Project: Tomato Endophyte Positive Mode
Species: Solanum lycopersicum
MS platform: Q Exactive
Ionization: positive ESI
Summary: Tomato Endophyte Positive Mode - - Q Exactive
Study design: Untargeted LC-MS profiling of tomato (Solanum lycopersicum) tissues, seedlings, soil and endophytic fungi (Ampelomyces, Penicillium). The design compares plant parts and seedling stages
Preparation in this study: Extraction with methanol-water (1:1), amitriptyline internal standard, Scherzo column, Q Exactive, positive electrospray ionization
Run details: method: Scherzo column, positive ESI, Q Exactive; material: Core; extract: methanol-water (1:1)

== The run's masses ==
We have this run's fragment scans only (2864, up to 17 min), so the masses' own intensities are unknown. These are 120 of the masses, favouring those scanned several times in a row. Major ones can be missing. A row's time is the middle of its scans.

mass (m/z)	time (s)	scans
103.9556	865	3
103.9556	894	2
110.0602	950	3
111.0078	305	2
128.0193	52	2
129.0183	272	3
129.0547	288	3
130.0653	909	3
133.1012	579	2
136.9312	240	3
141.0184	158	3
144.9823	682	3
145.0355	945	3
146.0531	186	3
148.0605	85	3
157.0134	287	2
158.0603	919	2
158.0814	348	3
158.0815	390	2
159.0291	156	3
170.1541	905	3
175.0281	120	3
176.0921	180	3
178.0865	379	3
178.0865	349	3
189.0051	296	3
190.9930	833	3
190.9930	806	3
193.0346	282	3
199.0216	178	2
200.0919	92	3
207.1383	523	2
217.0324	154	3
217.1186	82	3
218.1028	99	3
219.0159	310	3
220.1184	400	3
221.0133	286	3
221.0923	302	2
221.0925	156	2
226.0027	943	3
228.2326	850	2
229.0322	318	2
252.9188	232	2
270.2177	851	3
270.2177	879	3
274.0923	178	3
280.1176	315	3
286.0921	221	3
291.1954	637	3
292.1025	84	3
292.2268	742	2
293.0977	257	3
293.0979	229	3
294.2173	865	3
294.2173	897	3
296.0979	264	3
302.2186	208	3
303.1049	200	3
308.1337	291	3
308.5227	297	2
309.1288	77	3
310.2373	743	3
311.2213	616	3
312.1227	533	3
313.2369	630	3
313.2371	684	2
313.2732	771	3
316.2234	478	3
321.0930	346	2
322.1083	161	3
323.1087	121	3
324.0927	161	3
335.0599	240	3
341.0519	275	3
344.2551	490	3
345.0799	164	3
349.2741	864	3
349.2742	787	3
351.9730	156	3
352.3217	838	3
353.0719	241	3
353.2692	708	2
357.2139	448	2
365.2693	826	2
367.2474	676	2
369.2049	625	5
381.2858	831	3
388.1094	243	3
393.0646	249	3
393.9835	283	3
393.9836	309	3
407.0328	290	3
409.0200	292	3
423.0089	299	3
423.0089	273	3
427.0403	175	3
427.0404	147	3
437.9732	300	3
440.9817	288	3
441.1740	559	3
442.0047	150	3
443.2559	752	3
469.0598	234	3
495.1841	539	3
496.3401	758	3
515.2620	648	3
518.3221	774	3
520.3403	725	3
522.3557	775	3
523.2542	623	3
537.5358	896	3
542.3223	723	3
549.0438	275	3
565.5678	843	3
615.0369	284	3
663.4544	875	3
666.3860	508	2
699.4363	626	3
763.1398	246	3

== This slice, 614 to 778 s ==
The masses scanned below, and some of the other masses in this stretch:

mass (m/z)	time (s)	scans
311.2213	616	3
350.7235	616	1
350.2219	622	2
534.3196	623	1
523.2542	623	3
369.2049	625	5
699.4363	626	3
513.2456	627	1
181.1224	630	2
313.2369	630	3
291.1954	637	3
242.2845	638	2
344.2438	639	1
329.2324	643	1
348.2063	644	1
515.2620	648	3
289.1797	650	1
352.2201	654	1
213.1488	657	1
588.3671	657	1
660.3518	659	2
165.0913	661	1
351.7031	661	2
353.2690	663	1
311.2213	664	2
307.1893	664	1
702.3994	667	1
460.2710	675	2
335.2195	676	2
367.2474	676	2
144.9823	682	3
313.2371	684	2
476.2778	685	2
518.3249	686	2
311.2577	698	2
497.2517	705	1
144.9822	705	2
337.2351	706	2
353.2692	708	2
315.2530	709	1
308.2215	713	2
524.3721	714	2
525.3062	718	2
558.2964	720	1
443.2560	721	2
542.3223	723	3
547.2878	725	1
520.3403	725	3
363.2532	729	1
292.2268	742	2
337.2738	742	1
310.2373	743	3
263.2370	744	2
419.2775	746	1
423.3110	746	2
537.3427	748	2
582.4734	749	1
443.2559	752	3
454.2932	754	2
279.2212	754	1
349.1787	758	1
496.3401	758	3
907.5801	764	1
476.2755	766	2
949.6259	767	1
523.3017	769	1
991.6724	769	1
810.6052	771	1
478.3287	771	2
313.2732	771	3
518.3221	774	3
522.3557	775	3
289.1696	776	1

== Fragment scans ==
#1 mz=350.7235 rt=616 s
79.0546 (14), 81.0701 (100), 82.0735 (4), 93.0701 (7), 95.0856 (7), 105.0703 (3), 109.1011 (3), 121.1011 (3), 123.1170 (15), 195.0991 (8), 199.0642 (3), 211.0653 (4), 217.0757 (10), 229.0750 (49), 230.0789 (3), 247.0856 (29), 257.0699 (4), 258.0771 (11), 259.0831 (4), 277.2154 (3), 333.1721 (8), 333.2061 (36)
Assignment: Low-mass fragments fit 123.1170 C9H15+, 95.0856 C7H11+, 93.0701 C7H9+, 81.0701 C6H9+, 79.0546 C6H7+.

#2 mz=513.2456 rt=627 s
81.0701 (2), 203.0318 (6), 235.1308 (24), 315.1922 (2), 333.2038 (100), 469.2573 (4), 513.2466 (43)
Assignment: Formula candidates: C27H38NaO8+, score 0.50; C25H41N2O5S2+, score 0.11.

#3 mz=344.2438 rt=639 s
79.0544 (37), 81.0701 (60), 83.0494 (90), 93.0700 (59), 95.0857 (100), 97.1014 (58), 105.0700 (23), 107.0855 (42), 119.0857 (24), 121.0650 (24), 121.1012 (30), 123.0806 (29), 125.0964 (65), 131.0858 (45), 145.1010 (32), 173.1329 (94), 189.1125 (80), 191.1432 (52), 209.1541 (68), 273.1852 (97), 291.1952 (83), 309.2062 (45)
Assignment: Tentatively the lipid FA 18:3;O3 (C18H30O5, [M+NH4]+). Confidence 0.54.
Fragment ions:
  79.0544 C6H7+
  81.0701 C6H9+
  83.0494 C5H7O+
  93.0700 C7H9+
  95.0857 C7H11+
  97.1014 C7H13+
  105.0700 C8H9+
  107.0855 C8H11+
  119.0857 C9H11+
  121.0650 C8H9O+
  121.1012 C9H13+
  123.0806 C8H11O+
  125.0964 C8H13O+
  131.0858 C10H11+
  145.1010 C11H13+
  173.1329 C13H17+
  189.1125 C9H17O4+
  209.1541 C13H21O2+
  273.1852 C18H25O2+
  291.1952 C18H27O3+ (2 H2O + NH3 lost)
  309.2062 C18H29O4+ (H2O + NH3 lost)

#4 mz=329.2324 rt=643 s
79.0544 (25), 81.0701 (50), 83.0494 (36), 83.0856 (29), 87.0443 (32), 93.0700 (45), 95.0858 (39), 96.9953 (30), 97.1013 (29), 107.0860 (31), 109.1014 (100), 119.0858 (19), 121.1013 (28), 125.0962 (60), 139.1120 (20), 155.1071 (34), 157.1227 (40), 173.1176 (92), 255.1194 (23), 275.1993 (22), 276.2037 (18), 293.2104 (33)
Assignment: Ion C18H33O5+, likely [M+H]+ of C18H32O5; structure open. Confidence 0.79.
Fragment ions:
  79.0544 C6H7+
  81.0701 C6H9+
  83.0494 C5H7O+
  83.0856 C6H11+
  87.0443 C4H7O2+
  93.0700 C7H9+
  95.0858 C7H11+
  97.1013 C7H13+
  107.0860 C8H11+
  109.1014 C8H13+
  119.0858 C9H11+
  121.1013 C9H13+
  125.0962 C8H13O+
  139.1120 C9H15O+
  155.1071 C9H15O2+
  157.1227 C9H17O2+
  173.1176 C9H17O3+
  293.2104 C18H29O3+ (2 H2O lost)

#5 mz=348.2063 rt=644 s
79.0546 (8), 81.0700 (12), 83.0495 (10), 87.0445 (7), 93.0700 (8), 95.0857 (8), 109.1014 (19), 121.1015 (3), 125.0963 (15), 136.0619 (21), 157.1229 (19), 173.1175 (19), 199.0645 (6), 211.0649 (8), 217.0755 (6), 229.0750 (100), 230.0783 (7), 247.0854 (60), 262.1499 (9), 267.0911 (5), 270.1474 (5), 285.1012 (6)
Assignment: Low-mass fragments fit 173.1175 C9H17O3+, 157.1229 C9H17O2+, 136.0619 C5H6N5+, 125.0963 C8H13O+, 109.1014 C8H13+, 95.0857 C7H11+, 93.0700 C7H9+, 87.0445 C4H7O2+, 83.0495 C5H7O+, 81.0700 C6H9+, 79.0546 C6H7+. Often a marker: 136.0619 (protonated adenine); isomers are possible.

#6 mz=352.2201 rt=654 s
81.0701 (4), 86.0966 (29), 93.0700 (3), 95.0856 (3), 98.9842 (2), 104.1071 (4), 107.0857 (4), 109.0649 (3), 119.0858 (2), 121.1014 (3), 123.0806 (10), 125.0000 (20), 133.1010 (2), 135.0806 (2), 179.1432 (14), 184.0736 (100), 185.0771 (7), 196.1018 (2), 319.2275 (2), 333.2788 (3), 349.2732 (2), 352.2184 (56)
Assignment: Low-mass fragments fit 123.0806 C8H11O+, 86.0966 C5H12N+.

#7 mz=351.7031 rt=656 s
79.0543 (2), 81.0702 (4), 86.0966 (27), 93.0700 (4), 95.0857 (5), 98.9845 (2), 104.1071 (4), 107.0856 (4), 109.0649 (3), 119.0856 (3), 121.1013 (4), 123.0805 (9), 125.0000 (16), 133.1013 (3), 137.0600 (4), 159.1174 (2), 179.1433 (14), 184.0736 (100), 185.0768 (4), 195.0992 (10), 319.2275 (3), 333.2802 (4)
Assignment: Low-mass fragments fit 123.0805 C8H11O+, 86.0966 C5H12N+.

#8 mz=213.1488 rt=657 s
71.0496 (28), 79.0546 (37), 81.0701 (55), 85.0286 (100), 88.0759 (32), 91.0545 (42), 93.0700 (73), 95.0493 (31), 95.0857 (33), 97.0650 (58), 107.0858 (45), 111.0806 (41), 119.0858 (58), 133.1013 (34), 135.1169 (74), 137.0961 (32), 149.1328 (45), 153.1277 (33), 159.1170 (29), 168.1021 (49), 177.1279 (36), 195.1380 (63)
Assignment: Ion C12H21O3+, likely [M+H]+ of C12H20O3; structure open. Confidence 0.75.
Fragment ions:
  71.0496 C4H7O+
  79.0546 C6H7+
  81.0701 C6H9+
  85.0286 C4H5O2+
  91.0545 C7H7+
  93.0700 C7H9+
  95.0493 C6H7O+
  95.0857 C7H11+
  97.0650 C6H9O+
  107.0858 C8H11+
  111.0806 C7H11O+
  119.0858 C9H11+
  133.1013 C10H13+
  135.1169 C10H15+ (C2H6O3 lost)
  137.0961 C9H13O+ (C3H8O2 lost)
  149.1328 C11H17+ (CH2O2 + H2O lost)
  153.1277 C10H17O+ (C2H4O2 lost)
  159.1170 C12H15+ (3 H2O lost)
  177.1279 C12H17O+ (2 H2O lost)
  195.1380 C12H19O2+ (H2O lost)

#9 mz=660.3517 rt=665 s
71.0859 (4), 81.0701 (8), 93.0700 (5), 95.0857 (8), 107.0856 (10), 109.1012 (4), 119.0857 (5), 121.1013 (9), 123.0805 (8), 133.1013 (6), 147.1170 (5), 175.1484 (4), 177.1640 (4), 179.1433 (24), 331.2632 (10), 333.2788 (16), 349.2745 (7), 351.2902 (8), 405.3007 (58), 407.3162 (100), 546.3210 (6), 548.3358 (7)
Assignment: Low-mass fragments fit 133.1013 C10H13+, 123.0805 C8H11O+, 121.1013 C9H13+, 119.0857 C9H11+, 107.0856 C8H11+, 95.0857 C7H11+, 93.0700 C7H9+, 81.0701 C6H9+. Formula candidates: C32H55NO11P+, score 0.23.

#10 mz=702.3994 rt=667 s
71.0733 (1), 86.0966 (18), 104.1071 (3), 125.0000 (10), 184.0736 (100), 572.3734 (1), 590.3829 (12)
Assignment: Low-mass fragments fit 86.0966 C5H12N+. Formula candidates: C35H61NO11P+, score 0.17.

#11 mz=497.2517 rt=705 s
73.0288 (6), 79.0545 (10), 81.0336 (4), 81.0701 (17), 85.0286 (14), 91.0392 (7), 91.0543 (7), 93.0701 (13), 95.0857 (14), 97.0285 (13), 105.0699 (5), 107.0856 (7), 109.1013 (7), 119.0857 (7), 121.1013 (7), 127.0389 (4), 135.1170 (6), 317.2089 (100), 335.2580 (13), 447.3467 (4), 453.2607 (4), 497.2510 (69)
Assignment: Tentative composition C27H38NaO7+. Confidence 0.52.
Fragment ions:
  73.0288 C3H5O2+
  79.0545 C6H7+
  81.0336 C5H5O+
  81.0701 C6H9+
  85.0286 C4H5O2+
  91.0392 C3H7O3+
  91.0543 C7H7+
  93.0701 C7H9+
  95.0857 C7H11+
  97.0285 C5H5O2+
  105.0699 C8H9+
  107.0856 C8H11+
  109.1013 C8H13+
  119.0857 C9H11+
  121.1013 C9H13+
  127.0389 C6H7O3+
  135.1170 C10H15+
  317.2089 C18H30NaO3+
  335.2580 C21H35O3+
  453.2607 C26H38NaO5+ (CO2 lost)
  497.2510 C27H38NaO7+ precursor

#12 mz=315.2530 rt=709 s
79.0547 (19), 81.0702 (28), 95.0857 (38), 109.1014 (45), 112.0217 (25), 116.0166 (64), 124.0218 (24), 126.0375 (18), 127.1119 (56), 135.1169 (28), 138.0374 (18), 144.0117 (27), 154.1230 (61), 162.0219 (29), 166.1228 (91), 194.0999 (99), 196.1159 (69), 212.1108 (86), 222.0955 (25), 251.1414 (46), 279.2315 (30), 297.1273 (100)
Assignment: Tentative composition C18H35O4+. Much of the strong signal is not assigned to this ion.

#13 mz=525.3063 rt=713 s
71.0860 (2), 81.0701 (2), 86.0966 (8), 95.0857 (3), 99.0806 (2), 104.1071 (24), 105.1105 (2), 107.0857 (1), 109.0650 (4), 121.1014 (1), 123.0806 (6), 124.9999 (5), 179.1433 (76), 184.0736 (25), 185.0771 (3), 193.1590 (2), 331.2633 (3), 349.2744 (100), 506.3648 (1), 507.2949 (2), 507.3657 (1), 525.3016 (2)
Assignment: Losses from the precursor: C6H8O6 to 349.2744. Low-mass fragments fit 123.0806 C8H11O+, 104.1071 C5H14NO+, 86.0966 C5H12N+. Often a marker: 104.1071 (choline); isomers are possible.

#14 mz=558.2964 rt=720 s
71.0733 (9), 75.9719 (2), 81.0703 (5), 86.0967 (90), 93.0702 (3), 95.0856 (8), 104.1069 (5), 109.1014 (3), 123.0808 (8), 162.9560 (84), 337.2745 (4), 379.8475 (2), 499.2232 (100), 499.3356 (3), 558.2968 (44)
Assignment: Ion C26H50KNO7P+, likely [M+K]+ of C26H50NO7P; structure open. Confidence 0.75.
Fragment ions:
  81.0703 C6H9+
  86.0967 C5H12N+
  95.0856 C7H11+
  104.1069 C5H14NO+
  123.0808 C8H11O+
  162.9560 C2H5KO4P+
  337.2745 C21H37O3+
  499.2232 C23H41KO7P+ (C3H9N lost)
  558.2968 C26H50KNO7P+ precursor

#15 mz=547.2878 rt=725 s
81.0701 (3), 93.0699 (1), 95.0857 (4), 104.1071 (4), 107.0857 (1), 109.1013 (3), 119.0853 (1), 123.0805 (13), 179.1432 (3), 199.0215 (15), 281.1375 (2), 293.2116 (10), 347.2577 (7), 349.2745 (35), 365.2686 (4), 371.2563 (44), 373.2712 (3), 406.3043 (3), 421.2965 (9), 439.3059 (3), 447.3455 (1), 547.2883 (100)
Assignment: Losses from the precursor: C6H8O6 to 371.2563. Low-mass fragments fit 123.0805 C8H11O+, 109.1013 C8H13+, 104.1071 C5H14NO+, 95.0857 C7H11+, 81.0701 C6H9+. Formula candidates: C28H44NaO9+, score 0.26.

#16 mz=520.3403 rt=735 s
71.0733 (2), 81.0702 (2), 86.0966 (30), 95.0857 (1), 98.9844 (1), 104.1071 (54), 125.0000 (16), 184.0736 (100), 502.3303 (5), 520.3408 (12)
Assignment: This mass peaks at the same time as that of scan 14, and together they fit one molecule, C26H50NO7P, as [M+K]+ there and [M+H]+ here. [M+H]+ of LPC 18:2, C26H50NO7P (rule-based lipid annotation).
Fragment ions:
  86.0966 C5H12N+
  104.1071 C5H14NO+
  125.0000 C2H6O4P+
  184.0736 C5H15NO4P+
  502.3303 C26H49NO6P+ (H2O lost)
  520.3408 C26H51NO7P+ precursor

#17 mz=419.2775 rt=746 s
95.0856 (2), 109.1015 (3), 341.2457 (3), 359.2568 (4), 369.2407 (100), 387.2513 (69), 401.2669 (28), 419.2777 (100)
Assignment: Ion C23H40NaO5+, likely [M+Na]+ of C23H40O5; structure open. Confidence 0.98.
Fragment ions:
  387.2513 C22H36NaO4+ (CH4O lost)
  401.2669 C23H38NaO4+ (H2O lost)
  419.2777 C23H40NaO5+ precursor

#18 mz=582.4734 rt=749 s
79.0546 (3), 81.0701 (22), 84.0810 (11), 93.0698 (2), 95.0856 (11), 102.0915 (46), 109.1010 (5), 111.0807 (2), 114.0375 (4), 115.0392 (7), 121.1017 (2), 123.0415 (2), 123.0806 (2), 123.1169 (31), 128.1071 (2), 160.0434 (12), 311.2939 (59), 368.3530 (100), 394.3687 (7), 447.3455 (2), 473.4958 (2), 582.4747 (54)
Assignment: Composition C34H64NO6+; not identified further. Confidence 0.93.
Fragment ions:
  81.0701 C6H9+
  84.0810 C5H10N+
  95.0856 C7H11+
  102.0915 C5H12NO+
  109.1010 C8H13+
  115.0392 C5H7O3+
  123.1169 C9H15+
  311.2939 C20H39O2+
  368.3530 C23H46NO2+
  394.3687 C25H48NO2+
  582.4747 C34H64NO6+ precursor

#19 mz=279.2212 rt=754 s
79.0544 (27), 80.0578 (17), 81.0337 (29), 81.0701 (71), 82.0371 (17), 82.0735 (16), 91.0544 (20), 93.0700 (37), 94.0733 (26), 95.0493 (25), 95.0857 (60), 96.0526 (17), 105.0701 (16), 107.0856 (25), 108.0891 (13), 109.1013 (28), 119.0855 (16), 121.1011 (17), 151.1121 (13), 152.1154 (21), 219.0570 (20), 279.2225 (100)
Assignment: Low-mass fragments fit 79.0544 C6H7+.

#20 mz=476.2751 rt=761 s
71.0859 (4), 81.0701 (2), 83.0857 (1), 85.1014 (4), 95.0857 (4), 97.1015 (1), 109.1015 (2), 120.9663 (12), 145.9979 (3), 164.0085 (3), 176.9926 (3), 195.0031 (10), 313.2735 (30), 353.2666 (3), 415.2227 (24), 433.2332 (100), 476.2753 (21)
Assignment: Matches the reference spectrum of LPE 16:0: C21H44NO7P, ion [M+Na]+. (lysophosphatidylethanolamine).
Fragment ions:
  71.0859 C5H11+
  81.0701 C6H9+
  83.0857 C6H11+
  85.1014 C6H13+
  95.0857 C7H11+
  97.1015 C7H13+
  109.1015 C8H13+
  145.9979 C2H6NNaO3P+
  164.0085 C2H8NNaO4P+
  176.9926 C3H7NaO5P+
  195.0031 C3H9NaO6P+
  313.2735 C19H37O3+
  353.2666 C19H38NaO4+
  415.2227 C19H37NaO6P+ (C2H7NO lost)
  433.2332 C19H39NaO7P+ (C2H5N lost)
  476.2753 C21H44NNaO7P+ precursor

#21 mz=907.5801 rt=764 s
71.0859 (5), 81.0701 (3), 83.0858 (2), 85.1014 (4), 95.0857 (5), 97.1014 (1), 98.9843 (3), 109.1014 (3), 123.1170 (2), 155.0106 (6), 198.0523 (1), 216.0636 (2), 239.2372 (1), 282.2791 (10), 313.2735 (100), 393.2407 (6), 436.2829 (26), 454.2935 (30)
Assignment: Comes out with scan 20, and together they fit one molecule, C21H44NO7P, as [M+Na]+ there and [2M+H]+ here. The ion is then C42H89N2O14P2+.
Fragment ions:
  71.0859 C5H11+
  85.1014 C6H13+
  95.0857 C7H11+
  155.0106 C3H8O5P+
  282.2791 C18H36NO+
  313.2735 C19H37O3+
  436.2829 C21H43NO6P+
  454.2935 C21H45NO7P+

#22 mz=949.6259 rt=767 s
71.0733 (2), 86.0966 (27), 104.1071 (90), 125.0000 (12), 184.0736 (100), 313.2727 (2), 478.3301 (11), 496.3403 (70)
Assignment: Low-mass fragments fit 104.1071 C5H14NO+, 86.0966 C5H12N+. Often a marker: 104.1071 (choline); isomers are possible.

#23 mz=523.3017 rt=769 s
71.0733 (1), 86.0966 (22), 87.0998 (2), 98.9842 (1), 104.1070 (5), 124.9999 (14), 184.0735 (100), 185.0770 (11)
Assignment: Low-mass fragments fit 104.1070 C5H14NO+, 86.0966 C5H12N+.

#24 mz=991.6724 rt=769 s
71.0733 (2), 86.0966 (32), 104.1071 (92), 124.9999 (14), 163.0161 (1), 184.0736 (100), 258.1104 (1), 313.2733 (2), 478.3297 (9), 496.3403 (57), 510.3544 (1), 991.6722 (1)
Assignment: Composition C48H101N2O14P2+; not identified further. Confidence 0.98. Class: Glycerophospholipids.
Fragment ions:
  86.0966 C5H12N+
  104.1071 C5H14NO+
  124.9999 C2H6O4P+
  184.0736 C5H15NO4P+
  478.3297 C24H49NO6P+
  496.3403 C24H51NO7P+
  991.6722 C48H101N2O14P2+ precursor

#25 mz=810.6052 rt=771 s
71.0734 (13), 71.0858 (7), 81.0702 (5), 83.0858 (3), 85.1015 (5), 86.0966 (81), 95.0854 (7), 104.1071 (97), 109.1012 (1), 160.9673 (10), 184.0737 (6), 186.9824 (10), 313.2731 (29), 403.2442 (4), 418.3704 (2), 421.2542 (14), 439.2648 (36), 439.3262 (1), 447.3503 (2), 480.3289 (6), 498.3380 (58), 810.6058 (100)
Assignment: Low-mass fragments fit 104.1071 C5H14NO+, 95.0854 C7H11+, 86.0966 C5H12N+, 85.1015 C6H13+, 71.0858 C5H11+. Often a marker: 104.1071 (choline); isomers are possible.

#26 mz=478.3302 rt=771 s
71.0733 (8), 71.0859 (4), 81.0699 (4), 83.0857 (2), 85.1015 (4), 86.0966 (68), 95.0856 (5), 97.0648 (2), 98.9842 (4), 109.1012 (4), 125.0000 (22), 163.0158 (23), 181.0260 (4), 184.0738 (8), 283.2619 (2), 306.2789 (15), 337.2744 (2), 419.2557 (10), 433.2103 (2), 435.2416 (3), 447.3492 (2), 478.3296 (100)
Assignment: Likely the lipid LPC 16:0 (C24H50NO7P, [M+H-H2O]+). Confidence 0.80.
Fragment ions:
  71.0859 C5H11+
  81.0699 C6H9+
  85.1015 C6H13+
  86.0966 C5H12N+
  95.0856 C7H11+
  98.9842 H4O4P+
  109.1012 C8H13+
  125.0000 C2H6O4P+
  163.0158 C5H8O4P+
  181.0260 C5H10O5P+
  184.0738 C5H15NO4P+
  306.2789 C20H36NO+
  419.2557 C21H40O6P+ (C3H9N lost)
  478.3296 C24H49NO6P+ precursor

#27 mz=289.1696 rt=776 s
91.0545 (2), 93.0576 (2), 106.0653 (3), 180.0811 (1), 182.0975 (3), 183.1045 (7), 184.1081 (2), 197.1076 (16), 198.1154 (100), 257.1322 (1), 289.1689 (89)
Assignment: Neutral formula C20H20N2 ([M+H]+); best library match DTPD, SMILES N(c1ccc(Nc2ccccc2C)cc1)c1ccccc1C.
Fragment ions:
  106.0653 C7H8N+ from *Nc1ccccc1C
  180.0811 C13H10N+
  182.0975 C13H12N+ from *c1ccc(Nc2ccccc2C)cc1
  197.1076 C13H13N2+ from *Nc1ccc(Nc2ccccc2C)cc1
  198.1154 C13H14N2+•
  289.1689 C20H21N2+ precursor

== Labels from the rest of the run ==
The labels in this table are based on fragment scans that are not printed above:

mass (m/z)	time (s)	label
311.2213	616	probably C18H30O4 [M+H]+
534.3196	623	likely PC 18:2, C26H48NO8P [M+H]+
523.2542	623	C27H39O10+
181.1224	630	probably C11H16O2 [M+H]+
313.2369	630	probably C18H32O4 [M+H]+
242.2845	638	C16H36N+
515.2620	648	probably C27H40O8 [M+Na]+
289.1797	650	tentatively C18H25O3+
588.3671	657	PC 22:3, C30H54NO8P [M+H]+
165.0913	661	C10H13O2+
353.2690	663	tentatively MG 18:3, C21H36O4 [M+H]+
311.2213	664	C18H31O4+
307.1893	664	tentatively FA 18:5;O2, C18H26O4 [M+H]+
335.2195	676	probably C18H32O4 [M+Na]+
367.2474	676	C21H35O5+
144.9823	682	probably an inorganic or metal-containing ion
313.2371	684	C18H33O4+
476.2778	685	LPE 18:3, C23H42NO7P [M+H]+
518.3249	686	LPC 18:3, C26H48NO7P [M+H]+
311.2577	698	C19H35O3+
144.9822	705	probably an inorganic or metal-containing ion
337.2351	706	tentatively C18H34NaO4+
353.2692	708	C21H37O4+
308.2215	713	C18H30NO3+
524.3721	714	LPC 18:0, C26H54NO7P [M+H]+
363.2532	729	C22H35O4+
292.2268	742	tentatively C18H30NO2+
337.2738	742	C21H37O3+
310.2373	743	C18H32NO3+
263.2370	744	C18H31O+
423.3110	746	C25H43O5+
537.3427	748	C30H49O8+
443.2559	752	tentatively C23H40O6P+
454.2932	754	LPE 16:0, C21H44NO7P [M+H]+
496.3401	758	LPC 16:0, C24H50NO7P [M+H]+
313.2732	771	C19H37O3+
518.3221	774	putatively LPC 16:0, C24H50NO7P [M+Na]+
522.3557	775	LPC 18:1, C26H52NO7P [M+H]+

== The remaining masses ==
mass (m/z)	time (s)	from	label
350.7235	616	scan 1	no label
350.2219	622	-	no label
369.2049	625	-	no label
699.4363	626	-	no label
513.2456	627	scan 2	no label
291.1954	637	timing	probably [M+H-2H2O]+ of the molecule that gives 344.2438 (tentatively FA 18:3;O3)
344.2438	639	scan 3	tentatively FA 18:3;O3, C18H30O5 [M+NH4]+
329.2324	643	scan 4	probably C18H32O5 [M+H]+
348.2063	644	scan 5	no label
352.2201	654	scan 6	no label
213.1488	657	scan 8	probably C12H20O3 [M+H]+
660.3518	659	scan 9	no label
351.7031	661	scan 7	no label
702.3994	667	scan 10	no label
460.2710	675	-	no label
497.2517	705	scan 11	tentatively C27H38NaO7+
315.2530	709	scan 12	tentatively C18H35O4+ (the spectrum may be mixed)
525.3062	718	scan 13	no label
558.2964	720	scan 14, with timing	probably [M+K]+ of the molecule that gives 520.3403 (LPC 18:2)
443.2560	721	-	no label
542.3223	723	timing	probably [M+Na]+ of the molecule that gives 520.3403 (LPC 18:2)
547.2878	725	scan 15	no label
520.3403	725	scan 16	LPC 18:2, C26H50NO7P [M+H]+
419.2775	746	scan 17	probably C23H40O5 [M+Na]+
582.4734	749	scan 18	C34H64NO6+
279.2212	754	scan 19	no label
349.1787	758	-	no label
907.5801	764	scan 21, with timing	probably [2M+H]+ of the molecule that gives 476.2755 (putatively LPE 16:0)
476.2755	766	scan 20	putatively LPE 16:0, C21H44NO7P [M+Na]+
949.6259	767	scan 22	no label
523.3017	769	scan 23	no label
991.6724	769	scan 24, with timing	probably [2M+H]+ of the molecule that gives 478.3287 (likely LPC 16:0)
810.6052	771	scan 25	no label
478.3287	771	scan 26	likely LPC 16:0, C24H50NO7P [M+H-H2O]+
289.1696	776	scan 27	putatively DTPD, C20H20N2 [M+H]+, usually a lab contaminant

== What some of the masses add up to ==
- At 639 s, 2 masses probably come from one molecule, tentatively FA 18:3;O3 (C18H30O5): 344.2438 [M+NH4]+ and 291.1954 [M+H-2H2O]+.
- At 725 s, 3 masses probably come from one molecule, LPC 18:2 (C26H50NO7P): 520.3403 [M+H]+, 542.3223 [M+Na]+ and 558.2964 [M+K]+.
- At 766 s, 2 masses probably come from one molecule, putatively LPE 16:0 (C21H44NO7P): 476.2755 [M+Na]+ and 907.5801 [2M+H]+.
- At 771 s, 2 masses probably come from one molecule, likely LPC 16:0 (C24H50NO7P): 478.3287 [M+H-H2O]+ and 991.6724 [2M+H]+.